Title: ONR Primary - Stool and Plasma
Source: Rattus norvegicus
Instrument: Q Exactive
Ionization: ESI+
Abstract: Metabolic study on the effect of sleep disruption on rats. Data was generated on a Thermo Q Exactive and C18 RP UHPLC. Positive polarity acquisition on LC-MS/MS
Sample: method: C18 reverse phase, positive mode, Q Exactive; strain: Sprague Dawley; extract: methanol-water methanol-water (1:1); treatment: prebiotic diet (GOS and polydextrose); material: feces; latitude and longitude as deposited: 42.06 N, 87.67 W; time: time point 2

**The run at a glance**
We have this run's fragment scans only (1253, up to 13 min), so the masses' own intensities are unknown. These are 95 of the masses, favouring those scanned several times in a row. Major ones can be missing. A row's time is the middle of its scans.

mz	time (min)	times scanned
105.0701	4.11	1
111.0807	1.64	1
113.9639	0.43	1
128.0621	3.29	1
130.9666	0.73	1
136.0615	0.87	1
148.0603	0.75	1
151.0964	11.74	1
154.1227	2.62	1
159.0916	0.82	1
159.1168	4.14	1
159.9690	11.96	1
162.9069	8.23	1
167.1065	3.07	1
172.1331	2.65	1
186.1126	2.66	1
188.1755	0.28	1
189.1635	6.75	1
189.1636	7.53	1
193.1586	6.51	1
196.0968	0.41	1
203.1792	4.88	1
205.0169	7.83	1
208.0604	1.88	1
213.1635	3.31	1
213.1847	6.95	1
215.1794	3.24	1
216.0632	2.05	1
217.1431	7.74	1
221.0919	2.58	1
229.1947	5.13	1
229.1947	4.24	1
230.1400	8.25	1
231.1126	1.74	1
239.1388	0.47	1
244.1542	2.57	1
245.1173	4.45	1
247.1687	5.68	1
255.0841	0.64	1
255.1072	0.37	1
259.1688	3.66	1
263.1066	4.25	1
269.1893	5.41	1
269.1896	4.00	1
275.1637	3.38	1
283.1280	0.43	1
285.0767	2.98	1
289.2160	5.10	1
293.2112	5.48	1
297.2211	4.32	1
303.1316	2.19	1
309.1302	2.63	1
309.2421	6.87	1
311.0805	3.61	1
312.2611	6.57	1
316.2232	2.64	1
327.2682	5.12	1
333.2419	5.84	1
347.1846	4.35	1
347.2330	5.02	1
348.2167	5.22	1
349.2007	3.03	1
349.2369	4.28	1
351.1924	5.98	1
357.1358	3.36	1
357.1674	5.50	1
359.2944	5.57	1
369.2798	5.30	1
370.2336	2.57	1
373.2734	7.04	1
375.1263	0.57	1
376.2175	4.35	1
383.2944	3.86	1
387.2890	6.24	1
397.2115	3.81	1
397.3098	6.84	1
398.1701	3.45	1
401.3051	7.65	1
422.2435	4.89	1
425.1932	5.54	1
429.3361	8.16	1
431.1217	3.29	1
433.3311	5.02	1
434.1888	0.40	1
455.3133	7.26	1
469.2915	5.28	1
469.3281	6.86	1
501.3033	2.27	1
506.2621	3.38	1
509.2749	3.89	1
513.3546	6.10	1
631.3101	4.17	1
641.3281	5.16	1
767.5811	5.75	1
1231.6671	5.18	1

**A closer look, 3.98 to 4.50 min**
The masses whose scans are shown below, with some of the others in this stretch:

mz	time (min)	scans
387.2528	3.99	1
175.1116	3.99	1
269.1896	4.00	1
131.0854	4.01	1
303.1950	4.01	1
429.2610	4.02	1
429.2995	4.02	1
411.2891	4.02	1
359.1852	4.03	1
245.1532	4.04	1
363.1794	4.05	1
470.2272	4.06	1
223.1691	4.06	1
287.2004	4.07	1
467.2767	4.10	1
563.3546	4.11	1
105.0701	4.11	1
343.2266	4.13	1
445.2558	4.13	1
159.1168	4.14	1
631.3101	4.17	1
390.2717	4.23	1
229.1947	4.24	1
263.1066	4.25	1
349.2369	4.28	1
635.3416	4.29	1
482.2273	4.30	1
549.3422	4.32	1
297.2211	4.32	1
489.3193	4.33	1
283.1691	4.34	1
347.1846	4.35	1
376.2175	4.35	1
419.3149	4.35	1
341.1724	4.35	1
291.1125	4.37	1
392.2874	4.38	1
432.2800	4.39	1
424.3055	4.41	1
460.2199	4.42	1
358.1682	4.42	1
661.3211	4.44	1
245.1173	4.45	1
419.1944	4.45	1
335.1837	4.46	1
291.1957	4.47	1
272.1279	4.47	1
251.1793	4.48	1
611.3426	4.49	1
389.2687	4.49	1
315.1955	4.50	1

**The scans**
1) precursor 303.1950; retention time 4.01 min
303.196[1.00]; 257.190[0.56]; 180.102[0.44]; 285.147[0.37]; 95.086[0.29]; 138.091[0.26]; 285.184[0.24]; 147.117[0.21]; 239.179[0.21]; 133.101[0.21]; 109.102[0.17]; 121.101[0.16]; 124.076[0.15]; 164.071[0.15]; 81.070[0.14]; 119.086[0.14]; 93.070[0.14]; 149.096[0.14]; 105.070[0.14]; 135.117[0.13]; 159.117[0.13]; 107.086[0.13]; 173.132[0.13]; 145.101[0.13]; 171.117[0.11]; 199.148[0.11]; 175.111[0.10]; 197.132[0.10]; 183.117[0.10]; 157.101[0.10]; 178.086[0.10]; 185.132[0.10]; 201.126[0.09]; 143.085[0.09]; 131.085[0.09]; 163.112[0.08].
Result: Ion formula C19H27O3+; adduct and structure open. This scan alone may not settle the call.

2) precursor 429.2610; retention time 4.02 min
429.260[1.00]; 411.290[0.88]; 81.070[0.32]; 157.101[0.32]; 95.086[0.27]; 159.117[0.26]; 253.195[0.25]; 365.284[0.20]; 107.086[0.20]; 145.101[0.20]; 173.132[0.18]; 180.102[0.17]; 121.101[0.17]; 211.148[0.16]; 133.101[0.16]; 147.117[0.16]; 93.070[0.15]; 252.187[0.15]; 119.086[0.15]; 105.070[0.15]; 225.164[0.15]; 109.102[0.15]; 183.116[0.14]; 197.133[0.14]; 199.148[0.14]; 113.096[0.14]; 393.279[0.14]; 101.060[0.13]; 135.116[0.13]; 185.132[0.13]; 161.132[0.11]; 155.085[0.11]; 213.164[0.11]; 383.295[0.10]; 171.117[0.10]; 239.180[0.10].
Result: Fragment formulas: 157.101 C12H13+, 95.086 C7H11+, 81.070 C6H9+. C24H38NaO5+; most likely C24H38O5 as [M+Na]+. No structure assigned.
Candidates for C24H38O5 [M+Na]+, with the chance of each: 3-alpha-7-beta-12-keto, CC(CCC(=O)O)C1CCC2C3C(O)CC4CC(O)CCC4(C)C3CC(=O)C12C (0.14) | other (0.86)

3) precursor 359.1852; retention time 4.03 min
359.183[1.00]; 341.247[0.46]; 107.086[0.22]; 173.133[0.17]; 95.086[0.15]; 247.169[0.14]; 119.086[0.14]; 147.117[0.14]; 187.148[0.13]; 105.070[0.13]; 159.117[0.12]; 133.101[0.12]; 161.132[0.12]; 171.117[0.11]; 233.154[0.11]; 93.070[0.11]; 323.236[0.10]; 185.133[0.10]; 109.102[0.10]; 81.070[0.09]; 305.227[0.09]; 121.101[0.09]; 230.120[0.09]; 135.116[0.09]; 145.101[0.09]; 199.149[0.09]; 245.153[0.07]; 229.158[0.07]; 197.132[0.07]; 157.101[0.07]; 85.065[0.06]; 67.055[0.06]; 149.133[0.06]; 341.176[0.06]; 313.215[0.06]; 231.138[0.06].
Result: Precursor loses H2O to 341.176, C6H10O5 to 197.132. Small ions: 173.133 C13H17+, 147.117 C11H15+, 119.086 C9H11+, 107.086 C8H11+, 95.086 C7H11+.

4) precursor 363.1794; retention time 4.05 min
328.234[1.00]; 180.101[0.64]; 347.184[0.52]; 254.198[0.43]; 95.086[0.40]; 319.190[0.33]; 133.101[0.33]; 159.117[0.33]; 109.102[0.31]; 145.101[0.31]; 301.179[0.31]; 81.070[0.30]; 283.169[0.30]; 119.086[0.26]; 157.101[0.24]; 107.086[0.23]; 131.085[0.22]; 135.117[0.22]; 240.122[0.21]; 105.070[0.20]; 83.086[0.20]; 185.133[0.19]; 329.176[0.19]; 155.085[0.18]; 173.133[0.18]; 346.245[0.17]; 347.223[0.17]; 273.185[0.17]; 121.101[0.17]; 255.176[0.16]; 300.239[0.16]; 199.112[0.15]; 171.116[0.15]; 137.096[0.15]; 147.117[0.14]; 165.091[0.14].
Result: Ion formula probably C20H27O6+.

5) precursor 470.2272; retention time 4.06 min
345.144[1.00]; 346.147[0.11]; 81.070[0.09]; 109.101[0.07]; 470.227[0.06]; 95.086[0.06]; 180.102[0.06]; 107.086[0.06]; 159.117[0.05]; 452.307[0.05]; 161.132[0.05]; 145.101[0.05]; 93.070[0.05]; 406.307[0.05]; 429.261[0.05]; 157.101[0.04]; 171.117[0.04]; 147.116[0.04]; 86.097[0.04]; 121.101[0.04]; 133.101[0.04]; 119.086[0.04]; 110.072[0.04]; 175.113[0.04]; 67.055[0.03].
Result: Small ions: 159.117 C12H15+, 109.101 C8H13+, 107.086 C8H11+, 95.086 C7H11+, 81.070 C6H9+.

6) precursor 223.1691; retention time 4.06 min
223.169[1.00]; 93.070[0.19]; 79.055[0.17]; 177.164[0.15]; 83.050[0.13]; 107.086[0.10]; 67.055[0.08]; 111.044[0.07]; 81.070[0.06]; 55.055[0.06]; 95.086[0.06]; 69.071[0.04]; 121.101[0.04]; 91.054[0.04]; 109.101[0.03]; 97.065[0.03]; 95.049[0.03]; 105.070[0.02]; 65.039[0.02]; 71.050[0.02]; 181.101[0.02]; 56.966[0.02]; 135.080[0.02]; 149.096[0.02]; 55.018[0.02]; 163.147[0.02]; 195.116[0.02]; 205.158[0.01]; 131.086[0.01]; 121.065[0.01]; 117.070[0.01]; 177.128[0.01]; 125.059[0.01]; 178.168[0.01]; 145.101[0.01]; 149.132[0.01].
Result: Assigned ions: 177.164 C13H21+, 93.070 C7H9+, 79.055 C6H7+. C14H23O2+; most likely C14H22O2 as [M+H]+. No structure assigned.

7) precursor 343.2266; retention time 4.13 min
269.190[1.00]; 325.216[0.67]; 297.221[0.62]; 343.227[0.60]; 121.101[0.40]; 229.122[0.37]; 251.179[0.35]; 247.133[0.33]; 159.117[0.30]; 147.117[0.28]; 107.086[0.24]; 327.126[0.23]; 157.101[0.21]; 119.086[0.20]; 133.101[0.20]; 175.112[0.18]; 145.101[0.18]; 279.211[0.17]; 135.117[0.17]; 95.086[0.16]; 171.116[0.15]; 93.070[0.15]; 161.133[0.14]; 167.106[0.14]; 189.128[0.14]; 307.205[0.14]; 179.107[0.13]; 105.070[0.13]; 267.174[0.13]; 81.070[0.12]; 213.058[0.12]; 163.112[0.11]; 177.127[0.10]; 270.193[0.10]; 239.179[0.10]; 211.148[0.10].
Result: Assigned product ions: 325.216 C22H29O2+, 269.190 C19H25O+. Ion formula C22H31O3+; adduct and structure open.

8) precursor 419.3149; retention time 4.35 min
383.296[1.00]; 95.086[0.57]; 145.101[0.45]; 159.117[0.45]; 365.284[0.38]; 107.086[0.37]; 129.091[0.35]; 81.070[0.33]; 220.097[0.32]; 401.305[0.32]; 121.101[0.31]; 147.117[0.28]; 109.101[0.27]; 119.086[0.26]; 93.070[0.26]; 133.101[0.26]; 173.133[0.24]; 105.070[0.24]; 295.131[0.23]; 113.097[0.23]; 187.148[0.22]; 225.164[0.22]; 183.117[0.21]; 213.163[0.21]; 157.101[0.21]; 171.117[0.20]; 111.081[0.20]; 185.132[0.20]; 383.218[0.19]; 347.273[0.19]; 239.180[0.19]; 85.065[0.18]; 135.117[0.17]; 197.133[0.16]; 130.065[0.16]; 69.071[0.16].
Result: Assigned ions: 383.296 C26H39O2+, 365.284 C26H37O+, 159.117 C12H15+, 145.101 C11H13+, 107.086 C8H11+, 95.086 C7H11+. Level 3: related to the [M+H-H2O]+ ion of cholic acid, CC(CCC(=O)O)C1CCC2C3C(O)CC4CC(O)CCC4(C)C3CC(O)C12C, with +C2H4 (+28.0313 Da). Ion formula C26H43O4+. Treat the relationship as a lead only.

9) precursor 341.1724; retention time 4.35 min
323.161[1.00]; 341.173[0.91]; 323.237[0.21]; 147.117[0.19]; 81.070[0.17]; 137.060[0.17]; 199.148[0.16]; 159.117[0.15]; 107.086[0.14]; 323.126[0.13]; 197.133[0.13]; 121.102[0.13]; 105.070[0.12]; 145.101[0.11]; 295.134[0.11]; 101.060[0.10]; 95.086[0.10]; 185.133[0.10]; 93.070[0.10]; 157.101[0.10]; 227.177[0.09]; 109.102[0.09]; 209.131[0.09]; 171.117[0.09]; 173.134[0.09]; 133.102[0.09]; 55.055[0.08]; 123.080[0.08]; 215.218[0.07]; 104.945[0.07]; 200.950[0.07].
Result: Ion formula C19H26NaO4+; adduct and structure open. Another ion of the same compound would help confirm this.

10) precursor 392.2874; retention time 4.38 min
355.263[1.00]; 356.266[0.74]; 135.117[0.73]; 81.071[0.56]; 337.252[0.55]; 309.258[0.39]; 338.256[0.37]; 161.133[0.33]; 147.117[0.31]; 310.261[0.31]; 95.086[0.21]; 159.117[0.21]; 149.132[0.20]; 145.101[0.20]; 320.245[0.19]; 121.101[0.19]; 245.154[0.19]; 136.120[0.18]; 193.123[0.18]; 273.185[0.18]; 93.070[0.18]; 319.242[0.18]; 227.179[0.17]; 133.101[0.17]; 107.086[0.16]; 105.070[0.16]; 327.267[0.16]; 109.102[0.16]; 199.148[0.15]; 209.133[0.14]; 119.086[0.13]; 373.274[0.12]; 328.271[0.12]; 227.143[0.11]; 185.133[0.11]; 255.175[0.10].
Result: [M+H]+ of C24H38O4; probably 12-Ketolithocholic acid, CC(CCC(=O)O)C1CCC2C3CCC4CC(O)CCC4(C)C3CC(=O)C12C or a near isomer. Likely class: Steroids and steroid derivatives. What was isolated is the M+1 isotope of that ion.

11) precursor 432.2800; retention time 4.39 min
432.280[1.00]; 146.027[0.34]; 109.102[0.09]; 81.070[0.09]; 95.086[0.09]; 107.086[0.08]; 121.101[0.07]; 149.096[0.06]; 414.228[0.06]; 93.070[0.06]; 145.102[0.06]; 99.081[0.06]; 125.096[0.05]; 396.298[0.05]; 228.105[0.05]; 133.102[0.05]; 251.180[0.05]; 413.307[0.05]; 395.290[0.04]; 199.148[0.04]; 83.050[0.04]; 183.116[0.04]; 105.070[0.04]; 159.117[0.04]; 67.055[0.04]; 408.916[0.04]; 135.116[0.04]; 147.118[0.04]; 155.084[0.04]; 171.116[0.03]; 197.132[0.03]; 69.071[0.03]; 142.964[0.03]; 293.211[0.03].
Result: C24H40NaO5+; most likely C24H40O5 as [M+Na]+. No structure assigned. What was isolated is the M+1 isotope of that ion.

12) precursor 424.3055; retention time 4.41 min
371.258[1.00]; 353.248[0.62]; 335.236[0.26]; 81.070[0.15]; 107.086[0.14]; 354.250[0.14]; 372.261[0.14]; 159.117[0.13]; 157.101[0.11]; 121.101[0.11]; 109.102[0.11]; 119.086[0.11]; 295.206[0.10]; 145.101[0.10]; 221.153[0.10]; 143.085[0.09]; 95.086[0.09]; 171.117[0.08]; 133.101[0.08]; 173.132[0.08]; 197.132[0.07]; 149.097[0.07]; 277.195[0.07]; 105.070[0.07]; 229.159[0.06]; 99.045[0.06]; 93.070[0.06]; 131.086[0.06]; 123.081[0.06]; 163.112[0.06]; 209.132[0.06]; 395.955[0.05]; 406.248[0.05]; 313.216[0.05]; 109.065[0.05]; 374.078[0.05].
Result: Peaks explained: 371.258 C24H35O3+, 353.248 C24H33O2+, 159.117 C12H15+, 157.101 C12H13+, 107.086 C8H11+, 81.070 C6H9+. [M+NH4]+ of C24H38O5; probably 3-Dehydrocholic acid, CC(CCC(=O)O)C1CCC2C3C(O)CC4CC(=O)CCC4(C)C3CC(O)C12C or a near isomer. Likely class: Steroids and steroid derivatives.
Candidates for C24H38O5 [M+NH4]+, with the chance of each: 3-Dehydrocholic acid, CC(CCC(=O)O)C1CCC2C3C(O)CC4CC(=O)CCC4(C)C3CC(O)C12C (0.37) | 6beta,12alpha-Dihydroxy-3-oxo-5beta-cholan-24-oic Acid, CC(CCC(=O)O)C1CCC2C3CC(O)C4CC(=O)CCC4(C)C3CC(O)C12C (0.09) | CC(CCC(=O)O)C1CCC2C3C(O)CC4CC(O)CCC4(C)C3C(=O)CC12C (0.04) | CC(CCC(=O)O)C1CCC2C3OC(=O)CC4CC(O)CCC4(C)C3CCC12C (0.04) | CC(CCC(=O)O)C1CCC2C3CCC4CC(O)CC(=O)C4(C)C3CC(O)C12C (0.04) | other (0.42)

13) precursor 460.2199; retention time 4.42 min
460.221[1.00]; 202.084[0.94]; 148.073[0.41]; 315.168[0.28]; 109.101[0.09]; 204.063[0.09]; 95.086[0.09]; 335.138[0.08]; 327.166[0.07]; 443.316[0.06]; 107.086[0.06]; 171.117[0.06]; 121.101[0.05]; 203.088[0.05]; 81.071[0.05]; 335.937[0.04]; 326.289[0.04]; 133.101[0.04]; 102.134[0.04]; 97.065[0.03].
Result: Ion formula probably C25H31N3NaO4+. Another ion of the same compound would help confirm this.

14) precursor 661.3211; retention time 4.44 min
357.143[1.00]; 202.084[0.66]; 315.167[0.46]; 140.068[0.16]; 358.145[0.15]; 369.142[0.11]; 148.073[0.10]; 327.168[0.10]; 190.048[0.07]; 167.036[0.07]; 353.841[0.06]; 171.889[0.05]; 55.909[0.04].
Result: Assigned ions: 357.143 C17H22N2NaO5+, 327.168 C17H24N2NaO3+, 202.084 C10H13NNaO2+, 148.073 C7H11NNaO+, 140.068 C5H11NNaO2+. C34H46N4NaO8+; most likely C34H46N4O8 as [M+Na]+. No structure assigned. Likely class: Tetrapyrroles and derivatives.

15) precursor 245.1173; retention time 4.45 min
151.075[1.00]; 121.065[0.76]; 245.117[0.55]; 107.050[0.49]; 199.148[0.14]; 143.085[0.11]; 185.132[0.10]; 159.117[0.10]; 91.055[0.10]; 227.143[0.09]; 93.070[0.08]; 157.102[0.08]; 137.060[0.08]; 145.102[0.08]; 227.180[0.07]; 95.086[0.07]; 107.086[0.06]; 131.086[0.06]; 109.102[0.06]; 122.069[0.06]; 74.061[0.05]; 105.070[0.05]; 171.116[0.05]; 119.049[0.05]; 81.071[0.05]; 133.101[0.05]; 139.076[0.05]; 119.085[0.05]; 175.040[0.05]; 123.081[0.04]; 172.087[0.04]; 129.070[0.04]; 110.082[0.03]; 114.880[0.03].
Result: Assigned product ions: 151.075 C9H11O2+, 121.065 C8H9O+, 107.050 C7H7O+. [M+H]+ of C15H16O3; probably Batatasin IV, COc1cc(O)cc(CCc2ccccc2O)c1 or a near isomer. Likely class: Stilbenes.
Candidates for C15H16O3 [M+H]+, with the chance of each: Batatasin IV, COc1cc(O)cc(CCc2ccccc2O)c1 (0.40) | COc1cc(O)cc(CCc2ccc(O)cc2)c1 (0.23) | batatasin III, COc1cc(O)cc(CCc2cccc(O)c2)c1 (0.09) | other (0.28)

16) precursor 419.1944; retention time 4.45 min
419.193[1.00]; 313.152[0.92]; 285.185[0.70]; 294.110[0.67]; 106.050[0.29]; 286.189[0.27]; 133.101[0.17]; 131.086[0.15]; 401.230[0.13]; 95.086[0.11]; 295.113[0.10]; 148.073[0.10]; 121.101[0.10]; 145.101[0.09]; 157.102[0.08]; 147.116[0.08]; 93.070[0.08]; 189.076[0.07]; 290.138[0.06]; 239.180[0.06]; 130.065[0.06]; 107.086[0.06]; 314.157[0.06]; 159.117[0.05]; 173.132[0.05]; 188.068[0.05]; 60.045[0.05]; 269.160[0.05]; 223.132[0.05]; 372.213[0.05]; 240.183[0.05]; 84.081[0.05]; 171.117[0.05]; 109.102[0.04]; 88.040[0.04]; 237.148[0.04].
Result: C23H28N2NaO4+; most likely C23H28N2O4 as [M+Na]+. No structure assigned. This scan alone may not settle the call.

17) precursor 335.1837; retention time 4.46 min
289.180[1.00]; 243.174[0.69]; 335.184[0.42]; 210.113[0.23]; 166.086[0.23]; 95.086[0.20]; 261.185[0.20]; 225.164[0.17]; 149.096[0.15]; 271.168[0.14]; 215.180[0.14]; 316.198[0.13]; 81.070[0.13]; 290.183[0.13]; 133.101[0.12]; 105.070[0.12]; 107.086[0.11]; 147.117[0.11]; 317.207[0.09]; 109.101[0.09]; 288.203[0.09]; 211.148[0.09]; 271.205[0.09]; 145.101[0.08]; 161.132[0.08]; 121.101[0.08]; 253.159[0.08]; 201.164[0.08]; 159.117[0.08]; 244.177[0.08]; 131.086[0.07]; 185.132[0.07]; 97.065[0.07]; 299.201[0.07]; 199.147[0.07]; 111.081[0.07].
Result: Assigned product ions: 289.180 C18H25O3+, 261.185 C17H25O2+, 243.174 C17H23O+, 225.164 C17H21+, 149.096 C10H13O+, 95.086 C7H11+. C19H27O5+; most likely C19H26O5 as [M+H]+. No structure assigned.

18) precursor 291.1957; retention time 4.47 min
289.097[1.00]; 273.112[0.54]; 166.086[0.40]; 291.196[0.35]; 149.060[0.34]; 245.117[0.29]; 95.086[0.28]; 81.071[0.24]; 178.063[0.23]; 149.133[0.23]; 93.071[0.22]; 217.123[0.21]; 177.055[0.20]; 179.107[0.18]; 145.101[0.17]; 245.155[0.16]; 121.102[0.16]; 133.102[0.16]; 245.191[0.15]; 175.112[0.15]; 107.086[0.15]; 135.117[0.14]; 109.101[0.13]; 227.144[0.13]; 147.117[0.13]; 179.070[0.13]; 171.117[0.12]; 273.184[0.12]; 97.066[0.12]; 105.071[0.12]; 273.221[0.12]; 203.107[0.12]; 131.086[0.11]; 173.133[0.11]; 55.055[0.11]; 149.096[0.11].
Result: Assigned ions: 149.133 C11H17+, 149.060 C9H9O2+, 95.086 C7H11+, 81.071 C6H9+. Ion formula C18H27O3+; adduct and structure open.

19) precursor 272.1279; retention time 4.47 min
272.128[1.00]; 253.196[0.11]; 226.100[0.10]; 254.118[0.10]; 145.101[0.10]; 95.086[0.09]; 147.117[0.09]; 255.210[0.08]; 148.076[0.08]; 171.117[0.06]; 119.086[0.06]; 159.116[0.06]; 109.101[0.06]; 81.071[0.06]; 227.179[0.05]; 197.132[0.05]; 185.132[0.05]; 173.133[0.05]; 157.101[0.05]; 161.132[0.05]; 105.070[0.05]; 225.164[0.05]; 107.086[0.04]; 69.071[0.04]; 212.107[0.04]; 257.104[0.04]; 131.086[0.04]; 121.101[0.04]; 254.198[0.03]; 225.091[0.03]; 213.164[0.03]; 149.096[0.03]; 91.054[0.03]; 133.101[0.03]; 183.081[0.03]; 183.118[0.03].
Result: Peaks explained: 254.118 C16H16NO2+, 145.101 C11H13+, 95.086 C7H11+. Ion formula C16H18NO3+; adduct and structure open.

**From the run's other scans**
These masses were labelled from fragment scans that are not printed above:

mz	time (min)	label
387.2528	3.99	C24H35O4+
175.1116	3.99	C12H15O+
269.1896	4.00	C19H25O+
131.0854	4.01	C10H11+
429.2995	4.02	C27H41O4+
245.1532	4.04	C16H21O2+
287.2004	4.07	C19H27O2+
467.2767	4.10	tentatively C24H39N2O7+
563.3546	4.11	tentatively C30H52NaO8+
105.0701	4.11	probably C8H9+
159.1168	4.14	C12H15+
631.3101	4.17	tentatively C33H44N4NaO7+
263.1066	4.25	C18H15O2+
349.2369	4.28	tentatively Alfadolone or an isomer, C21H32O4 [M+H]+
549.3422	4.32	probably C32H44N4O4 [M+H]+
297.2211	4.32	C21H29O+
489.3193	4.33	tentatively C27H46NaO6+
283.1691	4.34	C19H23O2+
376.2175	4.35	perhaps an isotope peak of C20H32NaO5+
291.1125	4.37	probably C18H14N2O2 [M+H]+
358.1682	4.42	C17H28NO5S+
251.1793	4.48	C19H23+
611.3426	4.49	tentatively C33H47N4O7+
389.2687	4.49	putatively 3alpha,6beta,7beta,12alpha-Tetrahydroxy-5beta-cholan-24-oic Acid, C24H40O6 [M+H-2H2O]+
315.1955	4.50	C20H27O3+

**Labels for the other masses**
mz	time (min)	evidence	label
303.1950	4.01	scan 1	probably C19H27O3+
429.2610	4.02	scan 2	probably C24H38O5 [M+Na]+
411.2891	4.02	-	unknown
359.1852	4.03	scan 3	unknown
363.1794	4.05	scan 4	tentatively C20H27O6+
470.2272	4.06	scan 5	unknown
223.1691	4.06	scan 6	probably C14H22O2 [M+H]+
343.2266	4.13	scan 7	C22H31O3+
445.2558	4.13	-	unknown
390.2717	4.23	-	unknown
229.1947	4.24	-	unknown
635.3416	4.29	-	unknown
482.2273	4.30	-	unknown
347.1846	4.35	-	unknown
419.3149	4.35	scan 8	C26H43O4+
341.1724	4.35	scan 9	probably C19H26NaO4+
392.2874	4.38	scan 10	perhaps an isotope peak of C24H39O4+
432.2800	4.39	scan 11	perhaps an isotope peak of C24H40NaO5+
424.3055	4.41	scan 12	likely 3-Dehydrocholic acid or an isomer, C24H38O5 [M+NH4]+
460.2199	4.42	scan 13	tentatively C25H31N3NaO4+
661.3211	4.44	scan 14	probably C34H46N4O8 [M+Na]+
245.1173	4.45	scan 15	likely Batatasin IV or an isomer, C15H16O3 [M+H]+
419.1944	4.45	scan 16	probably C23H28N2O4 [M+Na]+
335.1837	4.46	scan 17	probably C19H26O5 [M+H]+
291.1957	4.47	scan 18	C18H27O3+
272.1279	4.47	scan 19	C16H18NO3+